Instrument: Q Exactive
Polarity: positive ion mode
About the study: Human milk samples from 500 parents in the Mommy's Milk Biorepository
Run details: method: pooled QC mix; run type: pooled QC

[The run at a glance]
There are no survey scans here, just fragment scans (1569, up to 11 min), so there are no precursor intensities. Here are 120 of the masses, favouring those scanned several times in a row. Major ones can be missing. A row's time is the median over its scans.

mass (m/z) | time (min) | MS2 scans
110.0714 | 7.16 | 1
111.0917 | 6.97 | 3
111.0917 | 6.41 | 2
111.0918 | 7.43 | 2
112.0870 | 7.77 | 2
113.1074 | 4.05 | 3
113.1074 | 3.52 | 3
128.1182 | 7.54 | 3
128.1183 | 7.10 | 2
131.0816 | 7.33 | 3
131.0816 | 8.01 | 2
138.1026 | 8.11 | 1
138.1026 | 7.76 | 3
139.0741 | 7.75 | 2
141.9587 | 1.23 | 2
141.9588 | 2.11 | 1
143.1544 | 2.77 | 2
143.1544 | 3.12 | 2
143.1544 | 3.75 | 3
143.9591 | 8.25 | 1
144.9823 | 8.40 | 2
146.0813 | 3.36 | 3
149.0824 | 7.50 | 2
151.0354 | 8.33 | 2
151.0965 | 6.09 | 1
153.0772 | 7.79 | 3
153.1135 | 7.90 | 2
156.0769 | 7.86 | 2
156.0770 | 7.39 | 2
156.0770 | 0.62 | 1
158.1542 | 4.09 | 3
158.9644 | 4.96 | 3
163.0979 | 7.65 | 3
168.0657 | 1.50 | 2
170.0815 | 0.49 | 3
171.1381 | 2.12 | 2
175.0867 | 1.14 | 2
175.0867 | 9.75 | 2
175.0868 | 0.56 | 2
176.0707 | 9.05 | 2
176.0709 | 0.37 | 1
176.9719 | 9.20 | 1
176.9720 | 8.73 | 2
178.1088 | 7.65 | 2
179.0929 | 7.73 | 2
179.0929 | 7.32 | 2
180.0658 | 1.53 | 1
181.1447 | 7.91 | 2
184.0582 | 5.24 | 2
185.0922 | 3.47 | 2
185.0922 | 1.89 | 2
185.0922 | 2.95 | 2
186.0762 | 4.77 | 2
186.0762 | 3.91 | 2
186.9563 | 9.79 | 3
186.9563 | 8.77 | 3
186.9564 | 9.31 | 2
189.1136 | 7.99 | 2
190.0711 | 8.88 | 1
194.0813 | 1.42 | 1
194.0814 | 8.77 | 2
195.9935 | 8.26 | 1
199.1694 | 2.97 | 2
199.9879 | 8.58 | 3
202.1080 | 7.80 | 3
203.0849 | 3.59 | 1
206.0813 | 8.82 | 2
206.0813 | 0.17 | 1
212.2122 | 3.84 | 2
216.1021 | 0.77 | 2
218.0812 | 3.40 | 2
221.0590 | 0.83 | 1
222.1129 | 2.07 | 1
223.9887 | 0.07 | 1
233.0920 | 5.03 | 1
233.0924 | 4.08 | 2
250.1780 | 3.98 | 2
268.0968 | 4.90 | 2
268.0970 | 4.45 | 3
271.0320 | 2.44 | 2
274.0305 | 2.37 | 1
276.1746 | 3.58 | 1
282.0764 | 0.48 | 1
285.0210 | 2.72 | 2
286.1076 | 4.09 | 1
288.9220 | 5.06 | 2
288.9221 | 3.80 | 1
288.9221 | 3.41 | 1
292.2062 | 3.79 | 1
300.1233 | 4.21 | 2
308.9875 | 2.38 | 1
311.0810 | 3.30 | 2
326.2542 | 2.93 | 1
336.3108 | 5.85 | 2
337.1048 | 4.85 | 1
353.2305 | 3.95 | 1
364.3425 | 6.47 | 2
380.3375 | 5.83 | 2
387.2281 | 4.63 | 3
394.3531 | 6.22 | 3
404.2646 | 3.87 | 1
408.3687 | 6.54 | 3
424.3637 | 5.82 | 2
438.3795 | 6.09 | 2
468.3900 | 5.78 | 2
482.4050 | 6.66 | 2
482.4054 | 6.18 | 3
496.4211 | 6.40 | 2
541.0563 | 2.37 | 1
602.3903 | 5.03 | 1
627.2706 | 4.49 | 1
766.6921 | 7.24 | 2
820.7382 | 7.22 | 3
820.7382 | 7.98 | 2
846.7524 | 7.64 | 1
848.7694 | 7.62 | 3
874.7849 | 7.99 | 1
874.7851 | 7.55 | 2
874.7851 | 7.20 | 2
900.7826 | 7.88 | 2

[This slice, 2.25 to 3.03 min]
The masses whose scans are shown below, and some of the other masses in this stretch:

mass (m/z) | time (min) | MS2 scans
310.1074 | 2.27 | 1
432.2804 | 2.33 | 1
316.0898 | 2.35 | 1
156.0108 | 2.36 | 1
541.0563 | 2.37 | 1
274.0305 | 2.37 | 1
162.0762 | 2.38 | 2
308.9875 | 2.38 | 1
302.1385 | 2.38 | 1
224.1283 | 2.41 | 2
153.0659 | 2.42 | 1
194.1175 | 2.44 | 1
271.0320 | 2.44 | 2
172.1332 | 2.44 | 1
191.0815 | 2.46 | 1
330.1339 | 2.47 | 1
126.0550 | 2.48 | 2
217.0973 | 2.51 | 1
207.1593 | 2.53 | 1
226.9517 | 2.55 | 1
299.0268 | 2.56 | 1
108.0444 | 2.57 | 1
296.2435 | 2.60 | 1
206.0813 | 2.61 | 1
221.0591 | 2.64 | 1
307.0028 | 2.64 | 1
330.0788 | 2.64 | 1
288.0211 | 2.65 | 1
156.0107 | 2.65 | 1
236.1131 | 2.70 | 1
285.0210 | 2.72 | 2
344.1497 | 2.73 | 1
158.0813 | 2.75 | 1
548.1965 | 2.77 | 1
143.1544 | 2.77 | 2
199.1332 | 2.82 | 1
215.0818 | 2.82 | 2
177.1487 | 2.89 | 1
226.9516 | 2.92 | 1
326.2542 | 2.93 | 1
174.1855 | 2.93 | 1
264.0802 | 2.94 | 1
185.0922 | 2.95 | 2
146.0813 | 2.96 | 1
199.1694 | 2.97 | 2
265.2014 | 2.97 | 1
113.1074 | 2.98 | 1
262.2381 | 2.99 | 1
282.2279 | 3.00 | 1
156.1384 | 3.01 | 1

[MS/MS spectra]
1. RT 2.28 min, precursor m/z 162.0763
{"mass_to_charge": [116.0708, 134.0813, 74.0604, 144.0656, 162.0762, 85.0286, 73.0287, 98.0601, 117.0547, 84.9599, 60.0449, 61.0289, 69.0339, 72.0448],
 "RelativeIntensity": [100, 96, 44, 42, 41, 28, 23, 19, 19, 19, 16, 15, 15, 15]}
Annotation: Ion formula C6H12NO4+; adduct and structure open.
Peak assignments:
  60.0449: C2H6NO+
  61.0289: C2H5O2+
  69.0339: C4H5O+ (C2H7NO3 lost)
  72.0448: C3H6NO+ (C3H6O3 lost)
  73.0287: C3H5O2+ (C3H7NO2 lost)
  74.0604: C3H8NO+ (C3H4O3 lost)
  85.0286: C4H5O2+ (C2H7NO2 lost)
  98.0601: C5H8NO+ (CH2O2 + H2O lost)
  116.0708: C5H10NO2+ (CH2O2 lost)
  117.0547: C5H9O3+ (CH3NO lost)
  134.0813: C5H12NO3+ (CO lost)
  144.0656: C6H10NO3+ (H2O lost)
  162.0762: precursor

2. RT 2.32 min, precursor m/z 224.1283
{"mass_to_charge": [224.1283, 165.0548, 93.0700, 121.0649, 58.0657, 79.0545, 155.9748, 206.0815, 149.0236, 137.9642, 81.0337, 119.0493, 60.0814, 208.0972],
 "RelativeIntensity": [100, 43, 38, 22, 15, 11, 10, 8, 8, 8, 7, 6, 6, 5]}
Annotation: Ion formula C12H18NO3+; adduct and structure open.
Peak assignments:
  58.0657: C3H8N+
  60.0814: C3H10N+
  79.0545: C6H7+
  81.0337: C5H5O+
  93.0700: C7H9+
  119.0493: C8H7O+
  121.0649: C8H9O+
  165.0548: C9H9O3+ (C3H9N lost)
  208.0972: C11H14NO3+ (CH4 lost)
  224.1283: precursor

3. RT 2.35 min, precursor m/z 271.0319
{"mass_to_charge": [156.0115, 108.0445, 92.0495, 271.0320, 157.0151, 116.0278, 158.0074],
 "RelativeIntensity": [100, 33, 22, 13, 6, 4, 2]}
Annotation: Putatively sulfamethizole (C9H10N4O2S2, [M+H]+): Cc1nnc(NS(=O)(=O)c2ccc(N)cc2)s1.
Peak assignments:
  92.0495: C6H6N+ from *c1ccc(N)cc1
  108.0445: C6H6NO+
  116.0278: C3H6N3S+
  156.0115: C6H6NO2S+ from *S(=O)(=O)c1ccc(N)cc1
  271.0320: precursor

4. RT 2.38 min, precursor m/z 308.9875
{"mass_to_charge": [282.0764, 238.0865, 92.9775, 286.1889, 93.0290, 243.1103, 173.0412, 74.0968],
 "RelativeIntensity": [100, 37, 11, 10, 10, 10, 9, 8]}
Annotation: Elutes with scan 3, and the two masses fit one molecule, C9H10N4O2S2, as [M+H]+ there and [M+K]+ here. So this ion is probably C9H10KN4O2S2+.

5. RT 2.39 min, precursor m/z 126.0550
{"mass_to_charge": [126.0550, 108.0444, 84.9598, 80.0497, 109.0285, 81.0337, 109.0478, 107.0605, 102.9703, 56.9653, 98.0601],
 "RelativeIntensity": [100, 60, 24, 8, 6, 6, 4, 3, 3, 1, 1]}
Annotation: C6H8NO2+; most likely C6H7NO2 as [M+H]+. No structure assigned.
Candidates for C6H7NO2 [M+H]+, with the chance of each:
  4-aminobenzene-1,3-diol, Nc1ccc(O)cc1O, p=0.06
  4-Aminocatechol, Nc1ccc(O)c(O)c1, p=0.06
  3-aminobenzene-1,2-diol, Nc1cccc(O)c1O, p=0.06
  2-aminobenzene-1,3-diol, Nc1c(O)cccc1O, p=0.05
  aminohydroquinone, Nc1cc(O)ccc1O, p=0.04
  something else, p=0.73
Peak assignments:
  80.0497: C5H6N+ (CH2O2 lost)
  81.0337: C5H5O+ (CH3NO lost)
  108.0444: C6H6NO+ (H2O lost)
  109.0285: C6H5O2+ (NH3 lost)
  126.0550: precursor

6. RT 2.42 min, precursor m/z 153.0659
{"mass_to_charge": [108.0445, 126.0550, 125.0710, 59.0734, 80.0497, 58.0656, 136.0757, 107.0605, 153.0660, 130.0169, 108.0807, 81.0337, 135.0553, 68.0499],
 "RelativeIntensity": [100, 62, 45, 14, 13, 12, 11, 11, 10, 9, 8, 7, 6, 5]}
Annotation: C7H9N2O2+; most likely C7H8N2O2 as [M+H]+. No structure assigned.
Peak assignments:
  68.0499: C4H6N+ (C3H3NO2 lost)
  80.0497: C5H6N+ (C2H3NO2 lost)
  81.0337: C5H5O+ (C2H4N2O lost)
  107.0605: C6H7N2+ (CH2O2 lost)
  108.0445: C6H6NO+ (CH3NO lost)
  125.0710: C6H9N2O+ (CO lost)
  126.0550: C6H8NO2+ (HCN lost)
  135.0553: C7H7N2O+ (H2O lost)
  153.0660: precursor

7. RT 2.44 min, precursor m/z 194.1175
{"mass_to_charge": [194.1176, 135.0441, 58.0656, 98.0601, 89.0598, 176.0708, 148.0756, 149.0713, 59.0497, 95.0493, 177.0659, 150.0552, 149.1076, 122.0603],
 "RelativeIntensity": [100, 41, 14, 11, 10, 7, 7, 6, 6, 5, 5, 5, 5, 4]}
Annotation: Ion formula C11H16NO2+; adduct and structure open.
Candidates, with the chance of each:
  (3-carboxyphenyl)methyl-trimethylazanium, C[N+](C)(C)Cc1cccc(C(=O)O)c1 as [M]+, p=0.21
  (4-carboxyphenyl)methyl-trimethylazanium, C[N+](C)(C)Cc1ccc(C(=O)O)cc1 as [M]+, p=0.15
  1,3-Benzodioxolylbutanamine, CCC(N)Cc1ccc2c(c1)OCO2 as [M+H]+, p=0.08
  C[N+](C)(C)Cc1ccc2c(c1)OCO2 as [M]+ (in silico), p=0.03
  something else, p=0.53
Peak assignments:
  58.0656: C3H8N+
  59.0497: C3H7O+
  95.0493: C6H7O+ (C5H9NO lost)
  98.0601: C5H8NO+ (C6H8O lost)
  122.0603: C7H8NO+ (C4H8O lost)
  135.0441: C8H7O2+ (C3H9N lost)
  148.0756: C9H10NO+ (C2H6O lost)
  150.0552: C8H8NO2+ (C3H8 lost)
  194.1176: precursor

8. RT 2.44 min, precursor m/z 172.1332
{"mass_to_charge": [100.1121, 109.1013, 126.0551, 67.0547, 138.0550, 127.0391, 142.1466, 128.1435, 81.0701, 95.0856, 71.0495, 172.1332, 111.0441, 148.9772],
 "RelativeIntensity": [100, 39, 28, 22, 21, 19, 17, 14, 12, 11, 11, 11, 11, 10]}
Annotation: Ion formula C9H18NO2+; adduct and structure open.
Peak assignments:
  67.0547: C5H7+
  71.0495: C4H7O+
  81.0701: C6H9+ (C3H9NO2 lost)
  95.0856: C7H11+ (C2H7NO2 lost)
  109.1013: C8H13+ (CH5NO2 lost)
  172.1332: precursor

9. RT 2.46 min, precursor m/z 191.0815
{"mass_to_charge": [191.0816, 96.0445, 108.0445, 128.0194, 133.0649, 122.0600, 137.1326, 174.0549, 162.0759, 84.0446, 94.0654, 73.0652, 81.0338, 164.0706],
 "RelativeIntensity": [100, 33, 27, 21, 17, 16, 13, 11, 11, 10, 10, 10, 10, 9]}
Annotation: Ion formula C10H11N2O2+; adduct and structure open.
Peak assignments:
  81.0338: C5H5O+
  84.0446: C4H6NO+
  94.0654: C6H8N+ (C4H3NO2 lost)
  96.0445: C5H6NO+ (C5H5NO lost)
  108.0445: C6H6NO+ (C4H5NO lost)
  122.0600: C7H8NO+ (C3H3NO lost)
  133.0649: C9H9O+ (CH2N2O lost)
  164.0706: C9H10NO2+ (HCN lost)
  174.0549: C10H8NO2+ (NH3 lost)
  191.0816: precursor

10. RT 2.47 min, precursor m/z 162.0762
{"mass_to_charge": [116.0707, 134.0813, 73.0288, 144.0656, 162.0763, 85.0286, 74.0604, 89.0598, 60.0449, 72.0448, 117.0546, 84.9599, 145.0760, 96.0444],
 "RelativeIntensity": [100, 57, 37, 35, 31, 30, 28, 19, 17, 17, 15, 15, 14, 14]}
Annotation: Ion formula C6H12NO4+; adduct and structure open.
Peak assignments:
  60.0449: C2H6NO+
  72.0448: C3H6NO+ (C3H6O3 lost)
  73.0288: C3H5O2+ (C3H7NO2 lost)
  74.0604: C3H8NO+ (C3H4O3 lost)
  85.0286: C4H5O2+ (C2H7NO2 lost)
  89.0598: C4H9O2+ (C2H3NO2 lost)
  96.0444: C5H6NO+
  116.0707: C5H10NO2+ (CH2O2 lost)
  117.0546: C5H9O3+ (CH3NO lost)
  134.0813: C5H12NO3+ (CO lost)
  144.0656: C6H10NO3+ (H2O lost)
  162.0763: precursor

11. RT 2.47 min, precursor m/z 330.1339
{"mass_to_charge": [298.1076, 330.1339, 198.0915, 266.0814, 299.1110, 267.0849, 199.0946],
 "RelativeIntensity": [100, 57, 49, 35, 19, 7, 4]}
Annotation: C18H20NO5+; most likely C18H19NO5 as [M+H]+. No structure assigned.
Peak assignments:
  198.0915: C13H12NO+
  266.0814: C16H12NO3+
  298.1076: C17H16NO4+ (CH4O lost)
  330.1339: precursor

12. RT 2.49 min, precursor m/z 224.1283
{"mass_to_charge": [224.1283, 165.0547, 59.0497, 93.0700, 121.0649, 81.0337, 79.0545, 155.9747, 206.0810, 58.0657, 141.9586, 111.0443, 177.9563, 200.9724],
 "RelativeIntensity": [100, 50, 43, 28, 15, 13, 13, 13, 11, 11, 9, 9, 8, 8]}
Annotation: Ion formula C12H18NO3+; adduct and structure open.
Peak assignments:
  58.0657: C3H8N+
  59.0497: C3H7O+
  79.0545: C6H7+
  81.0337: C5H5O+
  93.0700: C7H9+
  111.0443: C6H7O2+
  121.0649: C8H9O+
  165.0547: C9H9O3+ (C3H9N lost)
  224.1283: precursor

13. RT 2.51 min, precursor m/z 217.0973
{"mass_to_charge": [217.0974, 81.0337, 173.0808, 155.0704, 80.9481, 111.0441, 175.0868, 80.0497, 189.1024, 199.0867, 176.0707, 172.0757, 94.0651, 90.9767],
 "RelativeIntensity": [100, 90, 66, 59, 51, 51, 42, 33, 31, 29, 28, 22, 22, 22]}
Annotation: Ion formula C12H13N2O2+; adduct and structure open.
Peak assignments:
  80.0497: C5H6N+
  81.0337: C5H5O+
  94.0651: C6H8N+
  111.0441: C6H7O2+
  172.0757: C11H10NO+ (CH3NO lost)
  175.0868: C10H11N2O+ (C2H2O lost)
  176.0707: C10H10NO2+ (C2H3N lost)
  189.1024: C11H13N2O+ (CO lost)
  199.0867: C12H11N2O+ (H2O lost)
  217.0974: precursor

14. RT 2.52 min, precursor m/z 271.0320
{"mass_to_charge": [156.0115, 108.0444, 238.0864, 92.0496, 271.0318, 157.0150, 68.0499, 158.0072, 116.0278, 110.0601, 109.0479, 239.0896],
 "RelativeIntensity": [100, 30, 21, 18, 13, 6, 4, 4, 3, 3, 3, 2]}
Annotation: C9H10N4O2S2, [M+H]+: sulfamethizole or an isomer (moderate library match). c1(S(=O)(=O)Nc2nnc(C)s2)ccc(N)cc1.
Peak assignments:
  92.0496: C6H6N+
  108.0444: C6H6NO+
  110.0601: C6H8NO+
  116.0278: C3H6N3S+
  156.0115: C6H6NO2S+
  271.0318: precursor

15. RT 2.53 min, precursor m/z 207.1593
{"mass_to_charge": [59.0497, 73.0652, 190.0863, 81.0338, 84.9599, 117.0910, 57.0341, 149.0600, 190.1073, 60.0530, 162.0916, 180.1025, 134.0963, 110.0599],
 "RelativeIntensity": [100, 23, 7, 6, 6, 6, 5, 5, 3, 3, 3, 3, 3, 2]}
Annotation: C10H23O4+; most likely C10H22O4 as [M+H]+. No structure assigned. Likely class: Organooxygen compounds.
Peak assignments:
  57.0341: C3H5O+
  59.0497: C3H7O+
  73.0652: C4H9O+
  81.0338: C5H5O+
  117.0910: C6H13O2+ (C4H10O2 lost)

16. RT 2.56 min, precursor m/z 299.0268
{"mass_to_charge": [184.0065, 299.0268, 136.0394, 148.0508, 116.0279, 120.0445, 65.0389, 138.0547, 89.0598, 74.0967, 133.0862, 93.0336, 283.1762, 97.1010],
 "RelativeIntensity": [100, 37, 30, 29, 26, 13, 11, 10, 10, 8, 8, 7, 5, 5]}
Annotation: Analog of sulfamethizole (Cc1nnc(NS(=O)(=O)c2ccc(N)cc2)s1); mass difference +27.9949, +CO. That gives C10H10N4O3S2 ([M+H]+). The formula is firmer than the structure.
Peak assignments:
  65.0389: C5H5+
  93.0336: C6H5O+
  116.0279: C3H6N3S+
  120.0445: C7H6NO+
  136.0394: C7H6NO2+
  138.0547: C7H8NO2+
  148.0508: C7H6N3O+
  184.0065: C7H6NO3S+
  299.0268: precursor

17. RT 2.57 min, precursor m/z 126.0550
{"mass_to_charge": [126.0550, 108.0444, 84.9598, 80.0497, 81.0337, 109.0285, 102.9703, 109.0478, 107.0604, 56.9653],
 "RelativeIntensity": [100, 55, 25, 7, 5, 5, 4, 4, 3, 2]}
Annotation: C6H8NO2+; most likely C6H7NO2 as [M+H]+. No structure assigned.
Candidates for C6H7NO2 [M+H]+, with the chance of each:
  4-aminobenzene-1,3-diol, Nc1ccc(O)cc1O, p=0.11
  4-Aminocatechol, Nc1ccc(O)c(O)c1, p=0.11
  3-aminobenzene-1,2-diol, Nc1cccc(O)c1O, p=0.07
  2-aminobenzene-1,3-diol, Nc1c(O)cccc1O, p=0.05
  aminohydroquinone, Nc1cc(O)ccc1O, p=0.04
  something else, p=0.62
Peak assignments:
  80.0497: C5H6N+ (CH2O2 lost)
  81.0337: C5H5O+ (CH3NO lost)
  108.0444: C6H6NO+ (H2O lost)
  109.0285: C6H5O2+ (NH3 lost)
  126.0550: precursor

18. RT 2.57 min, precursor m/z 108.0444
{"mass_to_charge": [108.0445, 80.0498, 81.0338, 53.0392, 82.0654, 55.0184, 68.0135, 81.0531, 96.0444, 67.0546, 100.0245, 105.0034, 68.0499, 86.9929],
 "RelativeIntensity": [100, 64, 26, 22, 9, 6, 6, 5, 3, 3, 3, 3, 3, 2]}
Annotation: Ion formula C6H6NO+; adduct and structure open.
Candidates, with the chance of each:
  3-amino-4-hydroxycyclohexa-2,5-dien-1-one, NC1=CC(=O)C=CC1O as [M+H-H2O]+, p=0.18
  Pyridine-3-carbaldehyde, O=Cc1cccnc1 as [M+H]+, p=0.05
  something else, p=0.77
Peak assignments:
  53.0392: C4H5+ (C2HNO lost)
  55.0184: C3H3O+ (C3H3N lost)
  68.0135: C3H2NO+ (C3H4 lost)
  80.0498: C5H6N+ (CO lost)
  81.0338: C5H5O+ (HCN lost)
  108.0445: precursor

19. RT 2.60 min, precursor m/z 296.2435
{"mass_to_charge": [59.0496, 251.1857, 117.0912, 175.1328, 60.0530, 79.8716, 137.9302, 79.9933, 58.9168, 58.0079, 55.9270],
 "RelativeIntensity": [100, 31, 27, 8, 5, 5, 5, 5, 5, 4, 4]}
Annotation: Ion formula probably C14H34NO5+.
Candidates for C14H30O5 [M+NH4]+, with the chance of each:
  CCOCC(C)OCC(C)OCC(C)OCC(C)O, p=0.27
  2-[2-[2-(2-ethoxypropoxy)propoxy]propoxy]propan-1-ol, CCOC(C)COC(C)COC(C)COC(C)CO, p=0.08
  CCOCCCOCCCOCCCOCCCO (in silico), p=0.03
  something else, p=0.62
Peak assignments:
  59.0496: C3H7O+
  117.0912: C6H13O2+
  251.1857: C12H27O5+ (C2H7N lost)

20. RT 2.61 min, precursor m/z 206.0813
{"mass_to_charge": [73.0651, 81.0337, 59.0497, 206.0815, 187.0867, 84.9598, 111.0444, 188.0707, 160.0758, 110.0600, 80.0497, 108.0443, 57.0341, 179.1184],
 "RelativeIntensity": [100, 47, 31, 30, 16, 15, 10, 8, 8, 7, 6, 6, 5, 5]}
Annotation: Ion formula C11H12NO3+; adduct and structure open.

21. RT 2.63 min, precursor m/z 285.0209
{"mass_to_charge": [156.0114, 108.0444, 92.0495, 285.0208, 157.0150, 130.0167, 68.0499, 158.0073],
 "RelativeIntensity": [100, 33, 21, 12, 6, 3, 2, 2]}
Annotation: C10H9ClN4O2S, seen as [M+H]+. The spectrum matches Sulfachloropyridazine, Nc1ccc(S(=O)(=O)Nc2ccc(Cl)nn2)cc1 (MSI level 2). Ambiguous: Sulfaclozine (Nc1ccc(S(=O)(=O)Nc2cncc(Cl)n2)cc1) fits too.
Peak assignments:
  68.0499: C4H6N+
  92.0495: C6H6N+
  108.0444: C6H6NO+
  130.0167: C4H5ClN3+
  156.0114: C6H6NO2S+
  285.0208: precursor

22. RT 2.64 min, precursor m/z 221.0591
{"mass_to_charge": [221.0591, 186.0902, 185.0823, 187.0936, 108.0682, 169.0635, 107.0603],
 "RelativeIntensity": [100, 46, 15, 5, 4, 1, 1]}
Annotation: C10H10ClN4+; most likely C10H9ClN4 as [M+H]+. No structure assigned.
Candidates for C10H9ClN4 [M+H]+, with the chance of each:
  4-N-(6-chloropyridazin-3-yl)benzene-1,4-diamine, Nc1ccc(Nc2ccc(Cl)nn2)cc1, p=0.29
  4-N-(5-chloropyrimidin-2-yl)benzene-1,4-diamine, Nc1ccc(Nc2ncc(Cl)cn2)cc1, p=0.04
  Nc1ccc(Nc2nccc(Cl)n2)cc1 (in silico), p=0.03
  something else, p=0.64
Peak assignments:
  185.0823: C10H9N4+ (HCl lost)
  186.0902: C10H10N4+•
  221.0591: precursor

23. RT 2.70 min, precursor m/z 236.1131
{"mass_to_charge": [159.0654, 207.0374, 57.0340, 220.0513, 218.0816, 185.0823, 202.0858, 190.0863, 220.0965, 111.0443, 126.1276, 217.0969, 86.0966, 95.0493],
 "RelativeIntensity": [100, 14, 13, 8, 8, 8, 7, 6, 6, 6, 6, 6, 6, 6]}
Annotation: Ion formula C9H18NO6+; adduct and structure open.
Peak assignments:
  57.0340: C3H5O+
  86.0966: C5H12N+
  95.0493: C6H7O+
  111.0443: C6H7O2+
  159.0654: C7H11O4+ (C2H7NO2 lost)

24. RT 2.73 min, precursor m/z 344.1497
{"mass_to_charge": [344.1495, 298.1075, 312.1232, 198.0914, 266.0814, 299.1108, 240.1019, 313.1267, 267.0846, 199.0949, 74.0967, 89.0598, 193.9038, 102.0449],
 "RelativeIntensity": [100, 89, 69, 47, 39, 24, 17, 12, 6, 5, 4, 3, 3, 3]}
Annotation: C19H22NO5+; most likely C19H21NO5 as [M+H]+. No structure assigned.
Peak assignments:
  74.0967: C4H12N+
  198.0914: C13H12NO+
  240.1019: C15H14NO2+
  266.0814: C16H12NO3+
  298.1075: C17H16NO4+ (C2H6O lost)
  312.1232: C18H18NO4+ (CH4O lost)
  344.1495: precursor

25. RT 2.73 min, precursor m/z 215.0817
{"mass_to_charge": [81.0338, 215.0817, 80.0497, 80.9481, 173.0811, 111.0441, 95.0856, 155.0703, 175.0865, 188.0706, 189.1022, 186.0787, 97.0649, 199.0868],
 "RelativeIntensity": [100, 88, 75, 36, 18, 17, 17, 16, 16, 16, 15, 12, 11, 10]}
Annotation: Ion formula C12H11N2O2+; adduct and structure open.
Peak assignments:
  80.0497: C5H6N+
  81.0338: C5H5O+
  111.0441: C6H7O2+
  186.0787: C11H10N2O+•
  188.0706: C11H10NO2+ (HCN lost)
  215.0817: precursor

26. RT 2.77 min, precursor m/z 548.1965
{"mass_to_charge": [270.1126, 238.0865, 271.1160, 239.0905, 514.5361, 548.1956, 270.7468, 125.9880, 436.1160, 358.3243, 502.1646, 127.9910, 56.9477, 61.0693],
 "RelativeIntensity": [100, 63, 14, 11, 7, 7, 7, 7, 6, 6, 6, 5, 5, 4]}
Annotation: No confident match or formula.

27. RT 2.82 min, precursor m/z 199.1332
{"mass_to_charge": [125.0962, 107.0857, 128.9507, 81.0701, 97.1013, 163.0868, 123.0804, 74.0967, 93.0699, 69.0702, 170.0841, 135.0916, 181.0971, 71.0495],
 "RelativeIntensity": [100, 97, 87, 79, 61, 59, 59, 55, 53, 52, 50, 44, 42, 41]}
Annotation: Ion formula C11H19O3+; adduct and structure open.
Peak assignments:
  69.0702: C5H9+
  71.0495: C4H7O+
  81.0701: C6H9+
  93.0699: C7H9+
  97.1013: C7H13+
  107.0857: C8H11+ (C3H8O3 lost)
  123.0804: C8H11O+ (C3H8O2 lost)
  125.0962: C8H13O+ (C3H6O2 lost)

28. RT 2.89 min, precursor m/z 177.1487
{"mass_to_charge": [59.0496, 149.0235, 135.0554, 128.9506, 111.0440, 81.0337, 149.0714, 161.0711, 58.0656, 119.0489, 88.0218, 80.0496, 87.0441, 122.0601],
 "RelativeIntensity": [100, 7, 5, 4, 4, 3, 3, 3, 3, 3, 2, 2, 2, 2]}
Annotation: C9H21O3+; most likely C9H20O3 as [M+H]+. No structure assigned.
Candidates for C9H20O3 [M+H]+, with the chance of each:
  1-(1-propoxypropan-2-yloxy)propan-2-ol, CCCOCC(C)OCC(C)O, p=0.21
  something else, p=0.79
Peak assignments:
  59.0496: C3H7O+

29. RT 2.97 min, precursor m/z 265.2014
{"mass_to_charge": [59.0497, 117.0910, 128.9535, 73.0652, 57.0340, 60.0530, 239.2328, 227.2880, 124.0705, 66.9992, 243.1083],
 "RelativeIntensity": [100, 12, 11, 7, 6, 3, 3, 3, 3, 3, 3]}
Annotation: C13H29O5+; most likely C13H28O5 as [M+H]+. No structure assigned.
Candidates for C13H28O5 [M+H]+, with the chance of each:
  COCC(C)OCC(C)OCC(C)OCC(C)O, p=0.09
  2-[2-[2-(2-methoxypropoxy)propoxy]propoxy]propan-1-ol, COC(C)COC(C)COC(C)COC(C)CO, p=0.08
  something else, p=0.83
Peak assignments:
  57.0340: C3H5O+
  59.0497: C3H7O+
  73.0652: C4H9O+
  117.0910: C6H13O2+

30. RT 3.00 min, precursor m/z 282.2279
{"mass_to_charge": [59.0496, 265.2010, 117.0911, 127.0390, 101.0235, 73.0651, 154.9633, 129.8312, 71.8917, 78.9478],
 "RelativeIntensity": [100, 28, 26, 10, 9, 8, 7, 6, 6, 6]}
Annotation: Comes out with scan 29, and together they fit one molecule, C13H28O5, as [M+H]+ there and [M+NH4]+ here. That would make the ion C13H32NO5+.
Candidates for C13H28O5 [M+NH4]+, with the chance of each:
  3-[3-[3-(3-methoxypropoxy)propoxy]propoxy]propan-1-ol, COCCCOCCCOCCCOCCCO, p=0.10
  COCC(C)OCC(C)OCC(C)OCC(C)O, p=0.06
  something else, p=0.84
Peak assignments:
  59.0496: C3H7O+
  73.0651: C4H9O+
  101.0235: C4H5O3+
  117.0911: C6H13O2+
  265.2010: C13H29O5+ (NH3 lost)

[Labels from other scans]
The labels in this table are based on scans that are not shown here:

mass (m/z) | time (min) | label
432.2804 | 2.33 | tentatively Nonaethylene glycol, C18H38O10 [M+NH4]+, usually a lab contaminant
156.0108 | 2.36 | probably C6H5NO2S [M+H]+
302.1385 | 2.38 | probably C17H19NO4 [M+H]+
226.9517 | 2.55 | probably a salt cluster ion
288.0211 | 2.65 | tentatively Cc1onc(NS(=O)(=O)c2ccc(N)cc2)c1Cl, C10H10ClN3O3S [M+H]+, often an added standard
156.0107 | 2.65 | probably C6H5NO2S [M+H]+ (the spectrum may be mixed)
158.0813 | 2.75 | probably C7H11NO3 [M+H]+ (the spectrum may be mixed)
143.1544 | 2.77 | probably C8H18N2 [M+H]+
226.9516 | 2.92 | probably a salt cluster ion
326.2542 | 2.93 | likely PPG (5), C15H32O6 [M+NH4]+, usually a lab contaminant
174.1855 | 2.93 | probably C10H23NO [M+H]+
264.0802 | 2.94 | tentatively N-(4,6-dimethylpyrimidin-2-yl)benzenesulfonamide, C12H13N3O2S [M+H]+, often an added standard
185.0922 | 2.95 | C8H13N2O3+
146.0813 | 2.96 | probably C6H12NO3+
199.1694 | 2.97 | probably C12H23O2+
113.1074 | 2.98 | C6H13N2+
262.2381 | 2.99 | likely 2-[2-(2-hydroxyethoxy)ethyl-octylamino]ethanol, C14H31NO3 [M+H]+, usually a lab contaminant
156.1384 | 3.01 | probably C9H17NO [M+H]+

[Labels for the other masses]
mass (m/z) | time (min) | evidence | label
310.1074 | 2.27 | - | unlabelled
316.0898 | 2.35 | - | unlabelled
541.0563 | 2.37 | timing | probably [2M+H]+ of the molecule that gives 271.0320 (putatively sulfamethizole), often an added standard
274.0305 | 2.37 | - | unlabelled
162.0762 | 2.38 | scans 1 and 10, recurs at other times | C6H12NO4+ (perhaps background, or a peak's tail)
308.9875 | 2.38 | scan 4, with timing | probably [M+K]+ of the molecule that gives 271.0320 (putatively sulfamethizole), often an added standard
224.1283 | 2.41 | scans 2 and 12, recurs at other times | C12H18NO3+ (perhaps background, or a peak's tail)
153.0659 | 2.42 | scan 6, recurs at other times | probably C7H8N2O2 [M+H]+ (perhaps background, or a peak's tail)
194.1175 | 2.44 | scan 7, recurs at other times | C11H16NO2+ (perhaps background, or a peak's tail)
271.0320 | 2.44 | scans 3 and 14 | putatively sulfamethizole, C9H10N4O2S2 [M+H]+, often an added standard
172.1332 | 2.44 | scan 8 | C9H18NO2+
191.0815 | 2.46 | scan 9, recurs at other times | C10H11N2O2+ (perhaps background, or a peak's tail)
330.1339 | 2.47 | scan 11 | probably C18H19NO5 [M+H]+
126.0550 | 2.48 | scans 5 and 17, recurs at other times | probably C6H7NO2 [M+H]+ (perhaps background, or a peak's tail)
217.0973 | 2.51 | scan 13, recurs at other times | C12H13N2O2+ (perhaps background, or a peak's tail)
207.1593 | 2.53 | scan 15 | probably C10H22O4 [M+H]+
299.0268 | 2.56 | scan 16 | probably C10H10N4O3S2 [M+H]+
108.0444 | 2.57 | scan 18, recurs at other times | C6H6NO+ (perhaps background, or a peak's tail)
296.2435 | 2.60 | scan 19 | tentatively C14H34NO5+
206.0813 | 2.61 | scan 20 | probably C11H12NO3+
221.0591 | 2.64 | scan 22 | probably C10H9ClN4 [M+H]+
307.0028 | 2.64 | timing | probably [M+Na]+ of the molecule that gives 285.0210 (putatively Sulfachloropyridazine or an isomer), often an added standard
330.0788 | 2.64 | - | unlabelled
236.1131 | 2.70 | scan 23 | C9H18NO6+
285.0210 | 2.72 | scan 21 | putatively Sulfachloropyridazine or an isomer, C10H9ClN4O2S [M+H]+, often an added standard
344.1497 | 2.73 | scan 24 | probably C19H21NO5 [M+H]+
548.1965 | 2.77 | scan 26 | unlabelled
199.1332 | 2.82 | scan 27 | C11H19O3+
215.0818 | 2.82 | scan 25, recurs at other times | C12H11N2O2+ (perhaps background, or a peak's tail)
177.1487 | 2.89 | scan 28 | probably C9H20O3 [M+H]+
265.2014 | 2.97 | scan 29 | probably C13H28O5 [M+H]+
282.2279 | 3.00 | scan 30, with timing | probably [M+NH4]+ of the molecule that gives 265.2014 (C13H28O5)

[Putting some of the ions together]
- At 2.44 min, 3 masses probably come from one molecule, putatively sulfamethizole (C9H10N4O2S2), often an added standard: 271.0320 [M+H]+, 308.9875 [M+K]+ and 541.0563 [2M+H]+.
- At 2.72 min, 2 masses probably come from one molecule, putatively Sulfachloropyridazine or an isomer (C10H9ClN4O2S), often an added standard: 285.0210 [M+H]+ and 307.0028 [M+Na]+.
- At 2.97 min, 2 masses probably come from one molecule, C13H28O5: 265.2014 [M+H]+ and 282.2279 [M+NH4]+.